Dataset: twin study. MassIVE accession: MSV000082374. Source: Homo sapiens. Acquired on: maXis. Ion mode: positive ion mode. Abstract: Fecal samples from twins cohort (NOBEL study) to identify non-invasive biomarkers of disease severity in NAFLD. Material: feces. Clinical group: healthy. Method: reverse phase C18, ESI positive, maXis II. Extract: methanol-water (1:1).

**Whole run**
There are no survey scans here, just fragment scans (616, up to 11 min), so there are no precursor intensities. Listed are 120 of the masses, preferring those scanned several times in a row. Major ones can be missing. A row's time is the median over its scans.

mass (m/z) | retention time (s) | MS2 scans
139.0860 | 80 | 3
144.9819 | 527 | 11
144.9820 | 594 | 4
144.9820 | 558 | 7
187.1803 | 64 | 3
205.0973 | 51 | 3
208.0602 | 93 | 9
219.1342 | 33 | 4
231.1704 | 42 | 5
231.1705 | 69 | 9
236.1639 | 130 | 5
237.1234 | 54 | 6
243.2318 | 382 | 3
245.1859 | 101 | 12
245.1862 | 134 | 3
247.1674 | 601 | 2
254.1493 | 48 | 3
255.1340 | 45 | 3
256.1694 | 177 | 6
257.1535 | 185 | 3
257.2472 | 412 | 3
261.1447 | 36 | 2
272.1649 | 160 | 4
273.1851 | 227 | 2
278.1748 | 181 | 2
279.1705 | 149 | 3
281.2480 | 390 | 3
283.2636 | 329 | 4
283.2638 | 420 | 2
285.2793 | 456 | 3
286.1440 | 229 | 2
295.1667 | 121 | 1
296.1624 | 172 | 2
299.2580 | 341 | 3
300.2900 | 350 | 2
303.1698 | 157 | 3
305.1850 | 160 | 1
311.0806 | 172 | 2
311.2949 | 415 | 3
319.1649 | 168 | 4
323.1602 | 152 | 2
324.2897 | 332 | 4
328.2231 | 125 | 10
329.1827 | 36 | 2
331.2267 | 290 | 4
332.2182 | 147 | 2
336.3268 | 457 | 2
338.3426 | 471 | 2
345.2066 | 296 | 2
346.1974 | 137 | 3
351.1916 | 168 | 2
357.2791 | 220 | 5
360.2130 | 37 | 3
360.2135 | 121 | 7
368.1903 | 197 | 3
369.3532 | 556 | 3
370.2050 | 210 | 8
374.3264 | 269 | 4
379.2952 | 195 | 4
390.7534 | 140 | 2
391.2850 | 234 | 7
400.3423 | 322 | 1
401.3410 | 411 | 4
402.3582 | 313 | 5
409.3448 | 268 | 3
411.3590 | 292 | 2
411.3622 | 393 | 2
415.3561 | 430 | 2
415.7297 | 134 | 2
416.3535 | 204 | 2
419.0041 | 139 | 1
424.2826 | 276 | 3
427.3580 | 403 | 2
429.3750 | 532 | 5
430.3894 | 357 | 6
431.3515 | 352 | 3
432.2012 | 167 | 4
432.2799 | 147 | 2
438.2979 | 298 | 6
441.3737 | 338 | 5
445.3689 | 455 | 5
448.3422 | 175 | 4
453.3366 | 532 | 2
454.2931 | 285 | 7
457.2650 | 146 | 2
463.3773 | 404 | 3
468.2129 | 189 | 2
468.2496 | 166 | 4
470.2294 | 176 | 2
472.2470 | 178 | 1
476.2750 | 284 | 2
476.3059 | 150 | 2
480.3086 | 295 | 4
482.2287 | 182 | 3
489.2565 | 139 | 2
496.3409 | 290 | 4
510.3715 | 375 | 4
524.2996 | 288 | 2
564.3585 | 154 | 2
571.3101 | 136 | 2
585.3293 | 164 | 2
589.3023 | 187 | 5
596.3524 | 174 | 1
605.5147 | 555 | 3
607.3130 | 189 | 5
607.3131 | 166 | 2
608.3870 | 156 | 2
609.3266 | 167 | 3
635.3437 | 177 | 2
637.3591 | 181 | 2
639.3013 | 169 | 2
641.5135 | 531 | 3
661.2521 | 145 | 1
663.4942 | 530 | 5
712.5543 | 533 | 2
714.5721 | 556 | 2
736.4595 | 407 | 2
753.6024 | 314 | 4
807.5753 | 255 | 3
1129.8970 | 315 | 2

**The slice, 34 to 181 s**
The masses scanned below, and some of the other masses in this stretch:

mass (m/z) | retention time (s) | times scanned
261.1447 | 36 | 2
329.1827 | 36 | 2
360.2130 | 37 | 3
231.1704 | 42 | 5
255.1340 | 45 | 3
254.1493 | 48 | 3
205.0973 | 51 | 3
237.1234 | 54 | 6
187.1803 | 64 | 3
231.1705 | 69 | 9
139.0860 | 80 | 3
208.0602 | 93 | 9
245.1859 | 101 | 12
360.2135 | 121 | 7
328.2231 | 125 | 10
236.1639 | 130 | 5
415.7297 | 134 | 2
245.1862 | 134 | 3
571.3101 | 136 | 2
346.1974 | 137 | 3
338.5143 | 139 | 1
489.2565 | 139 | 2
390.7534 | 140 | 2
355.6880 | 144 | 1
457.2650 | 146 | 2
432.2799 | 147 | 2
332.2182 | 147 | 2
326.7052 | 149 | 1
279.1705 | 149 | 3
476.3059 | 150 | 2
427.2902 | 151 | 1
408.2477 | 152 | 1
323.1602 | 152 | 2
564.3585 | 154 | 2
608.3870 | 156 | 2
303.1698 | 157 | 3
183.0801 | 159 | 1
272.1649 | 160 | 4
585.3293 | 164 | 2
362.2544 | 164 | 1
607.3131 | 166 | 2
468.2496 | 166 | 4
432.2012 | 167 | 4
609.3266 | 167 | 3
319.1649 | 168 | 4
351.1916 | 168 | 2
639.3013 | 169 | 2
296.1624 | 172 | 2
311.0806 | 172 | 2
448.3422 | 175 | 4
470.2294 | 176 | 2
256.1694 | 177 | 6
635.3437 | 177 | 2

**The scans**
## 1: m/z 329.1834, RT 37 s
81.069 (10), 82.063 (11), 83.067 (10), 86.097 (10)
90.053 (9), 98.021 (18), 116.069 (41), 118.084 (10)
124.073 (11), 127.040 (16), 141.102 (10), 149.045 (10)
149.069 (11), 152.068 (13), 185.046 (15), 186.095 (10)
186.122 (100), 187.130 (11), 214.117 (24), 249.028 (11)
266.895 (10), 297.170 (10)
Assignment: Tentative composition C14H25N4O5+. A better scan would help confirm this.
Annotated peaks: 81.069 = C6H9+; 124.073 = C5H8N4+•; 127.040 = C9H5N+•; 141.102 = C7H13N2O+; 149.045 = C6H5N4O+; 149.069 = C8H9N2O+; 152.068 = C6H8N4O+•; 185.046 = C11H7NO2+•; 186.122 = C8H16N3O2+; 214.117 = C9H16N3O3+
Chance of each structure for C14H24N4O5 [M+H]+: Asn-Val-Pro, CC(C)C(NC(=O)C(N)CC(N)=O)C(=O)N1CCCC1C(=O)O (0.29); not listed (0.71)

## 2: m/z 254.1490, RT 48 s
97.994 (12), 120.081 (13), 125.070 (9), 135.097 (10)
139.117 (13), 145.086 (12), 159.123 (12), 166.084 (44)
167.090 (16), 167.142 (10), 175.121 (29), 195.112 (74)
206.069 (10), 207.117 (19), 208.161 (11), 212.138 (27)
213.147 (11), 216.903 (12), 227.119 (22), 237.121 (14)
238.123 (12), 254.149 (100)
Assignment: Losses from the precursor: NH3 to 237.121, C2H2O to 212.138. Tentative formulas, best first: C12H20N3O3+, score 0.92. Top candidate: [M+H]+ of C12H19N3O3. Assuming C12H20N3O3+: peaks explained: 237.121 C12H17N2O3+, 212.138 C10H18N3O2+, 195.112 C10H15N2O2+, 175.121 C11H15N2+, 167.142 C11H19O+, 166.084 C9H12NO2+, 145.086 C7H13O3+, 125.070 C6H9N2O+, 120.081 C8H10N+.

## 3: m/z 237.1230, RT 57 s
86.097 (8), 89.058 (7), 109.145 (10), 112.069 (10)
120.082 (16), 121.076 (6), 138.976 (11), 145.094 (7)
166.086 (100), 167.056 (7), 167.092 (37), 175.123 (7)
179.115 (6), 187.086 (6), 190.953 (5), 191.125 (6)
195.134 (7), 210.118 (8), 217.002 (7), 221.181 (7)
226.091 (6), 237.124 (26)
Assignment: Ion C12H17N2O3+, likely [M+H]+ of C12H16N2O3; structure open. Likely class: Carboxylic acids and derivatives.
Annotated peaks: 121.076 = C7H9N2+; 166.086 = C9H12NO2+; 175.123 = C11H15N2+; 187.086 = C11H11N2O+; 237.124 = precursor
Chance of each structure for C12H16N2O3 [M+H]+: Ala-phe, CC(N)C(=O)NC(Cc1ccccc1)C(=O)O (0.12); beta-Ala-Phe, NCCC(=O)NC(Cc1ccccc1)C(=O)O (0.05); not listed (0.83)

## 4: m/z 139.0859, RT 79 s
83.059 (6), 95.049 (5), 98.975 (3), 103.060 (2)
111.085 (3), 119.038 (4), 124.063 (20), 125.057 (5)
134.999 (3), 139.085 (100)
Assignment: Ion C7H11N2O+, likely [M+H]+ of C7H10N2O; structure open.
Annotated peaks: 83.059 = C4H7N2+; 95.049 = C6H7O+; 124.063 = C6H8N2O+•; 139.085 = precursor
Chance of each structure for C7H10N2O [M+H]+: 2,4-Diaminoanisole, COc1ccc(N)cc1N (0.49); 2-ethyl-3-methoxypyrazine, CCc1nccnc1OC (0.12); 4-methyl-2-(methylamino)pyridin-3-ol, CNc1nccc(C)c1O (0.04); 2-Methoxy-3,5-dimethylpyrazine, COc1ncc(C)nc1C (0.04); not listed (0.31)

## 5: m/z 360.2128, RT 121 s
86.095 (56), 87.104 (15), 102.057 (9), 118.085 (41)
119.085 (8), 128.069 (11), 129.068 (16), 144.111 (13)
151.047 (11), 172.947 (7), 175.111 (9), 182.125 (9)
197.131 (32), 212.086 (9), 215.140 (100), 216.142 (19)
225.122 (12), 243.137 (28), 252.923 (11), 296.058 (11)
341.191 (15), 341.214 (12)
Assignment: Ion C16H30N3O6+, likely [M+H]+ of C16H29N3O6; structure open.
Annotated peaks: 86.095 = C5H12N+; 118.085 = C5H12NO2+; 119.085 = C9H11+; 128.069 = C6H10NO2+; 129.068 = C10H9+; 175.111 = C12H15O+; 197.131 = C15H17+; 212.086 = C5H14N3O6+; 215.140 = C13H17N3+•; 225.122 = C11H17N2O3+; 341.191 = C16H27N3O5+•
Chance of each structure for C16H29N3O6 [M+H]+: Glu-Ile-Val, CCC(C)C(NC(=O)C(N)CCC(=O)O)C(=O)NC(C(=O)O)C(C)C (0.07); Glu-Leu-Val, CC(C)CC(NC(=O)C(N)CCC(=O)O)C(=O)NC(C(=O)O)C(C)C (0.05); Ile-Glu-Val, CCC(C)C(N)C(=O)NC(CCC(=O)O)C(=O)NC(C(=O)O)C(C)C (0.04); not listed (0.84)

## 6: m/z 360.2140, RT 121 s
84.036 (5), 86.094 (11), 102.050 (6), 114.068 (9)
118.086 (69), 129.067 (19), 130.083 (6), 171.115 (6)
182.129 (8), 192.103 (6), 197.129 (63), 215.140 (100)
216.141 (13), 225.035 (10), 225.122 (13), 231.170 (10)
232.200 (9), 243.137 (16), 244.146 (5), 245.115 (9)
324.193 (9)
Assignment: Ion C16H30N3O6+, likely [M+H]+ of C16H29N3O6; structure open.
Annotated peaks: 118.086 = C5H12NO2+; 171.115 = C13H15+; 215.140 = C13H17N3+•; 225.122 = C11H17N2O3+; 231.170 = C11H23N2O3+; 232.200 = C11H26N3O2+; 245.115 = C15H17O3+
Chance of each structure for C16H29N3O6 [M+H]+: Glu-Leu-Val, CC(C)CC(NC(=O)C(N)CCC(=O)O)C(=O)NC(C(=O)O)C(C)C (0.20); Glu-Ile-Val, CCC(C)C(NC(=O)C(N)CCC(=O)O)C(=O)NC(C(=O)O)C(C)C (0.07); not listed (0.73)

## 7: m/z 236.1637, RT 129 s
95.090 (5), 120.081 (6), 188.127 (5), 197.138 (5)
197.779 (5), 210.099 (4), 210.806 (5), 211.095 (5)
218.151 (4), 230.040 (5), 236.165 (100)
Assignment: Tentative composition C14H22NO2+. A better scan would help confirm this.

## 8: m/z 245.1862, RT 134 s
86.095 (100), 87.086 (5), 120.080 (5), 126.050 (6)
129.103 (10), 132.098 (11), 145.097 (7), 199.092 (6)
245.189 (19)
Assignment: Ion C12H25N2O3+, likely [M+H]+ of C12H24N2O3; structure open. Likely class: Carboxylic acids and derivatives.
Annotated peaks: 86.095 = C5H12N+; 120.080 = C8H10N+; 145.097 = C6H13N2O2+

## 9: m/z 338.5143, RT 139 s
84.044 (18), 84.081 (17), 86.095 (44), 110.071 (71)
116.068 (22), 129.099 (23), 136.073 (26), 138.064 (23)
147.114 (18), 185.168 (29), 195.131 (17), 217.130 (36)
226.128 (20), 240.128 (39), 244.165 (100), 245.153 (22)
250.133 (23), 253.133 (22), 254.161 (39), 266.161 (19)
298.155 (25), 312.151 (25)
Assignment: Fragments with one fitting formula: 86.095 C5H12N+, 84.081 C5H10N+, 84.044 C4H6NO+.

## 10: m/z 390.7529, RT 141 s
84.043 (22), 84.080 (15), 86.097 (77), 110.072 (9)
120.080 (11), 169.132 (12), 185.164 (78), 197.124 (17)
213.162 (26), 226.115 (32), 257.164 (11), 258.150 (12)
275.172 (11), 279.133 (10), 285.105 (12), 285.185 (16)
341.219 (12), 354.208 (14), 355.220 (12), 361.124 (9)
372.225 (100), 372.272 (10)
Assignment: Fragments with one fitting formula: 120.080 C8H10N+, 86.097 C5H12N+, 84.080 C5H10N+.

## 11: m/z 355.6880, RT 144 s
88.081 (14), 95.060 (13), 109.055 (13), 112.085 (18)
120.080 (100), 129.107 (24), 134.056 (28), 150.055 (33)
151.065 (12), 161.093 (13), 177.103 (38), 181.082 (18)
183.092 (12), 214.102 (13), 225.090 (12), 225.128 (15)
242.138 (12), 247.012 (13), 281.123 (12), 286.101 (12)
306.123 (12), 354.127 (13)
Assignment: Fragments with one fitting formula: 120.080 C8H10N+, 95.060 C5H7N2+.

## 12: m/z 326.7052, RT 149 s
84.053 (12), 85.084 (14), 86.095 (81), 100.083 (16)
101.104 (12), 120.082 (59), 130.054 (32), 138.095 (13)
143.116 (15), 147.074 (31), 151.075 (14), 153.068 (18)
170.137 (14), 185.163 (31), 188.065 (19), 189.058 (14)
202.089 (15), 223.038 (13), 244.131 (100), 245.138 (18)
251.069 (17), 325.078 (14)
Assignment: Fragments with one fitting formula: 86.095 C5H12N+.

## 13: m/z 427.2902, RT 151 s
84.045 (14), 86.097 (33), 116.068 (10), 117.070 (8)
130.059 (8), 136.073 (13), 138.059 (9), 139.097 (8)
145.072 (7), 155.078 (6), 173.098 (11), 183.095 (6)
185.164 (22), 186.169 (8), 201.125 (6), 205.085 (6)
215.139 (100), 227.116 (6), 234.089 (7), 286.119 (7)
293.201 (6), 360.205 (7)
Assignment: Fragments with one fitting formula: 117.070 C9H9+, 86.097 C5H12N+, 84.045 C4H6NO+.

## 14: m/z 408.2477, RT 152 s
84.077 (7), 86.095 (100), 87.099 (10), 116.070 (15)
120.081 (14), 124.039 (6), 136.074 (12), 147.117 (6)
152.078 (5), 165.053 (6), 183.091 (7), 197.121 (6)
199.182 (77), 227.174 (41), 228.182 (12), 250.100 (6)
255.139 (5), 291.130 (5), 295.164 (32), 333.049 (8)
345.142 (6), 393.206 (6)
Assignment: Likely Leu-Leu-Tyr, CC(C)CC(N)C(=O)NC(CC(C)C)C(=O)NC(Cc1ccc(O)cc1)C(=O)O or a close isomer (C21H33N3O5, [M+H]+).
Annotated peaks: 86.095 = C5H12N+; 116.070 = C5H10NO2+; 120.081 = C8H10N+; 124.039 = C6H6NO2+; 165.053 = C9H9O3+; 183.091 = C12H11N2+; 227.174 = C12H23N2O2+; 295.164 = C15H23N2O4+
Chance of each structure for C21H33N3O5 [M+H]+: Leu-Leu-Tyr, CC(C)CC(N)C(=O)NC(CC(C)C)C(=O)NC(Cc1ccc(O)cc1)C(=O)O (0.06); Leu-Ile-Tyr, CCC(C)C(NC(=O)C(N)CC(C)C)C(=O)NC(Cc1ccc(O)cc1)C(=O)O (0.05); Ile-Leu-Tyr, CCC(C)C(N)C(=O)NC(CC(C)C)C(=O)NC(Cc1ccc(O)cc1)C(=O)O (0.03); not listed (0.86)

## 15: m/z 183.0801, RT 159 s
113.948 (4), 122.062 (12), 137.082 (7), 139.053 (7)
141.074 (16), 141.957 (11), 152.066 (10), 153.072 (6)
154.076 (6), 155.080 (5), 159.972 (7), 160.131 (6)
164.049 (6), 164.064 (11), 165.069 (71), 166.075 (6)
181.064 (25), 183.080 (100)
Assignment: Tentative composition C13H11O+. This spectrum alone may not be enough to confirm it.

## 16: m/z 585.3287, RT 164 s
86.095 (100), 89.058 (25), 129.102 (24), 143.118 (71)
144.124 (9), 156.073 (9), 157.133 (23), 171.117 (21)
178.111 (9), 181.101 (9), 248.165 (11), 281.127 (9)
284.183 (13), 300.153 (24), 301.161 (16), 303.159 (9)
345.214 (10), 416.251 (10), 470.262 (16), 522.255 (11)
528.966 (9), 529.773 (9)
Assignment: Fragments with one fitting formula: 171.117 C13H15+, 157.133 C8H17N2O+, 143.118 C7H15N2O+, 129.102 C6H13N2O+, 86.095 C5H12N+.

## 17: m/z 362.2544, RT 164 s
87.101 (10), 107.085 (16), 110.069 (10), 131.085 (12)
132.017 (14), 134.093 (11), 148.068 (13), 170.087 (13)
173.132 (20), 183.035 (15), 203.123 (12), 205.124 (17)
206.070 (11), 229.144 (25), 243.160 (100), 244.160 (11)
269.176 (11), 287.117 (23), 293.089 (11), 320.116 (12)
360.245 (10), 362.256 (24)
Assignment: Fragments with one fitting formula: 173.132 C13H17+, 131.085 C10H11+, 107.085 C8H11+. Tentative formulas, best first: C18H36NO6+, score 0.14.

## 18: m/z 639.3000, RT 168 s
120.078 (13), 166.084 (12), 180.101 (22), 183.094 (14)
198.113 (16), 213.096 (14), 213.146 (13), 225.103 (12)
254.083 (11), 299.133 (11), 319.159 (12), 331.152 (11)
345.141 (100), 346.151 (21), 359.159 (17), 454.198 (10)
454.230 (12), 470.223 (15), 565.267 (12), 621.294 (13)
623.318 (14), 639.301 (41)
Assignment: Ion C33H43N4O9+, likely [M+H]+ of C33H42N4O9; structure open. Likely class: Tetrapyrroles and derivatives. A better scan would help confirm this.
Annotated peaks: 180.101 = C10H14NO2+; 198.113 = C13H14N2+•; 319.159 = C12H23N4O6+; 345.141 = C18H21N2O5+; 346.151 = C18H22N2O5+•; 359.159 = C19H23N2O5+; 454.198 = C24H28N3O6+; 454.230 = C25H32N3O5+; 565.267 = C32H39NO8+•; 639.301 = precursor

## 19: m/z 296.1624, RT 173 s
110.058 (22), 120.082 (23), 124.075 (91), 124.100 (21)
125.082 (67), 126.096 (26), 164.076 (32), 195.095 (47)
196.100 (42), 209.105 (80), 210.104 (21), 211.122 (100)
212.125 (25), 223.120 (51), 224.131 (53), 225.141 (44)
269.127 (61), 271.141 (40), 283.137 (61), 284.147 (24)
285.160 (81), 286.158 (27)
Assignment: No annotation.

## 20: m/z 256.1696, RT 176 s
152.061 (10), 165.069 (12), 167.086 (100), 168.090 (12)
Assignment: Tentative composition C17H22NO+. A better scan would help confirm this.

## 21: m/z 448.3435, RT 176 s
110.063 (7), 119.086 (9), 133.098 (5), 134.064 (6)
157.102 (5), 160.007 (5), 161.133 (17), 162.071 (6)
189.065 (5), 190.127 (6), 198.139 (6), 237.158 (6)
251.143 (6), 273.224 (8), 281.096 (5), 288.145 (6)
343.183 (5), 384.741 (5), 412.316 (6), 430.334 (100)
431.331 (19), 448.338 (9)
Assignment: Composition C27H46NO4+; not identified further. A better scan would help confirm this.

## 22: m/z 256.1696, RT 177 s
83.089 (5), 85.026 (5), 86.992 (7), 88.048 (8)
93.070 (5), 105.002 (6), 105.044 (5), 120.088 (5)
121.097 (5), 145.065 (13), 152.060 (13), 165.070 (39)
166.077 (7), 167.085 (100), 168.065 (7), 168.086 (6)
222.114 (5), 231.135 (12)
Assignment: Tentative composition C17H22NO+. A better scan would help confirm this.
Annotated peaks: 93.070 = C7H9+; 167.085 = C13H11+

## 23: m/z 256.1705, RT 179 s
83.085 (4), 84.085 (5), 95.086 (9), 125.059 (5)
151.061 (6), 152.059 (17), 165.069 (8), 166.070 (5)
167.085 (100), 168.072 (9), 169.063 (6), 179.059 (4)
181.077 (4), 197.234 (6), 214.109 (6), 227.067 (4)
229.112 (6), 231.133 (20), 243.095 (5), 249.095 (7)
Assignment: Tentative composition C17H22NO+. Likely class: Benzene and substituted derivatives.
Annotated peaks: 83.085 = C6H11+; 167.085 = C13H11+; 169.063 = C12H9O+

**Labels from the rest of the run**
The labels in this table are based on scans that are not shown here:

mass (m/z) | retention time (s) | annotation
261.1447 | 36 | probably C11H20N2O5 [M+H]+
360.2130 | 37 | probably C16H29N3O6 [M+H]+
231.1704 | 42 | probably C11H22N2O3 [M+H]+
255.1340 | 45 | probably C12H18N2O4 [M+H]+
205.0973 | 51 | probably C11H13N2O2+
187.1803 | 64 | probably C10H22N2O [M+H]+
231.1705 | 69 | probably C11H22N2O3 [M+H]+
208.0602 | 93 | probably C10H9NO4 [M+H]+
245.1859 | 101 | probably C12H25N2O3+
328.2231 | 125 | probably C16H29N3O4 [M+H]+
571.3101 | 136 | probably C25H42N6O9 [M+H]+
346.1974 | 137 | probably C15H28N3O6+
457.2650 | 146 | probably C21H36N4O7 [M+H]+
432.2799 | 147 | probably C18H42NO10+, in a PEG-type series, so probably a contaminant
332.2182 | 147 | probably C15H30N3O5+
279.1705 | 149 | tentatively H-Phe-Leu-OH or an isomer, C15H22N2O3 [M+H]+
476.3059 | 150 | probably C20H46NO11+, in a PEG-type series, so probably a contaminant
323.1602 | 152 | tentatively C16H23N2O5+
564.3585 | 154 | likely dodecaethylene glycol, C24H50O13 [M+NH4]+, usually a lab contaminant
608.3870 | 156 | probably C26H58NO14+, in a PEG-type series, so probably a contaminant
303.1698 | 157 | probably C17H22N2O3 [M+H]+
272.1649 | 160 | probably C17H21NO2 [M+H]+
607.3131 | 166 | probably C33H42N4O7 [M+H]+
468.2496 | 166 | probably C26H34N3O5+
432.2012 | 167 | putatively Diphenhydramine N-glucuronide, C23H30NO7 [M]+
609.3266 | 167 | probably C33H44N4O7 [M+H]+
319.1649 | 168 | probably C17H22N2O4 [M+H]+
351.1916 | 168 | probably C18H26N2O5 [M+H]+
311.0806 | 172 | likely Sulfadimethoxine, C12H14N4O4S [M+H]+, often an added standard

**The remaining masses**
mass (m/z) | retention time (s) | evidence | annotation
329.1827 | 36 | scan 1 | tentatively C14H25N4O5+
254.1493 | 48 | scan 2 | unassigned
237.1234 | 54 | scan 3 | probably C12H16N2O3 [M+H]+
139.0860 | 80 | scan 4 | probably C7H10N2O [M+H]+
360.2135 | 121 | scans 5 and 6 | probably C16H29N3O6 [M+H]+
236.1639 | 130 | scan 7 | tentatively C14H22NO2+
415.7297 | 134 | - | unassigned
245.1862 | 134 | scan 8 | probably C12H24N2O3 [M+H]+
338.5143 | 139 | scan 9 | unassigned
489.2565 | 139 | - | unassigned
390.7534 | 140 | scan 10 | unassigned
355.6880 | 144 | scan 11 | unassigned
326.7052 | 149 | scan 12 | unassigned
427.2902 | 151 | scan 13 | unassigned
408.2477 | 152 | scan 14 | likely Leu-Leu-Tyr or an isomer, C21H33N3O5 [M+H]+
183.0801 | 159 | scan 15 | tentatively C13H11O+
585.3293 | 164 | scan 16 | unassigned
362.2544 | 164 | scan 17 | unassigned
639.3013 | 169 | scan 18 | probably C33H42N4O9 [M+H]+
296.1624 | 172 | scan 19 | unassigned
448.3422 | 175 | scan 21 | probably C27H46NO4+
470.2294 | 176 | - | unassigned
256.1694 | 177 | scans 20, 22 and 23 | tentatively C17H22NO+
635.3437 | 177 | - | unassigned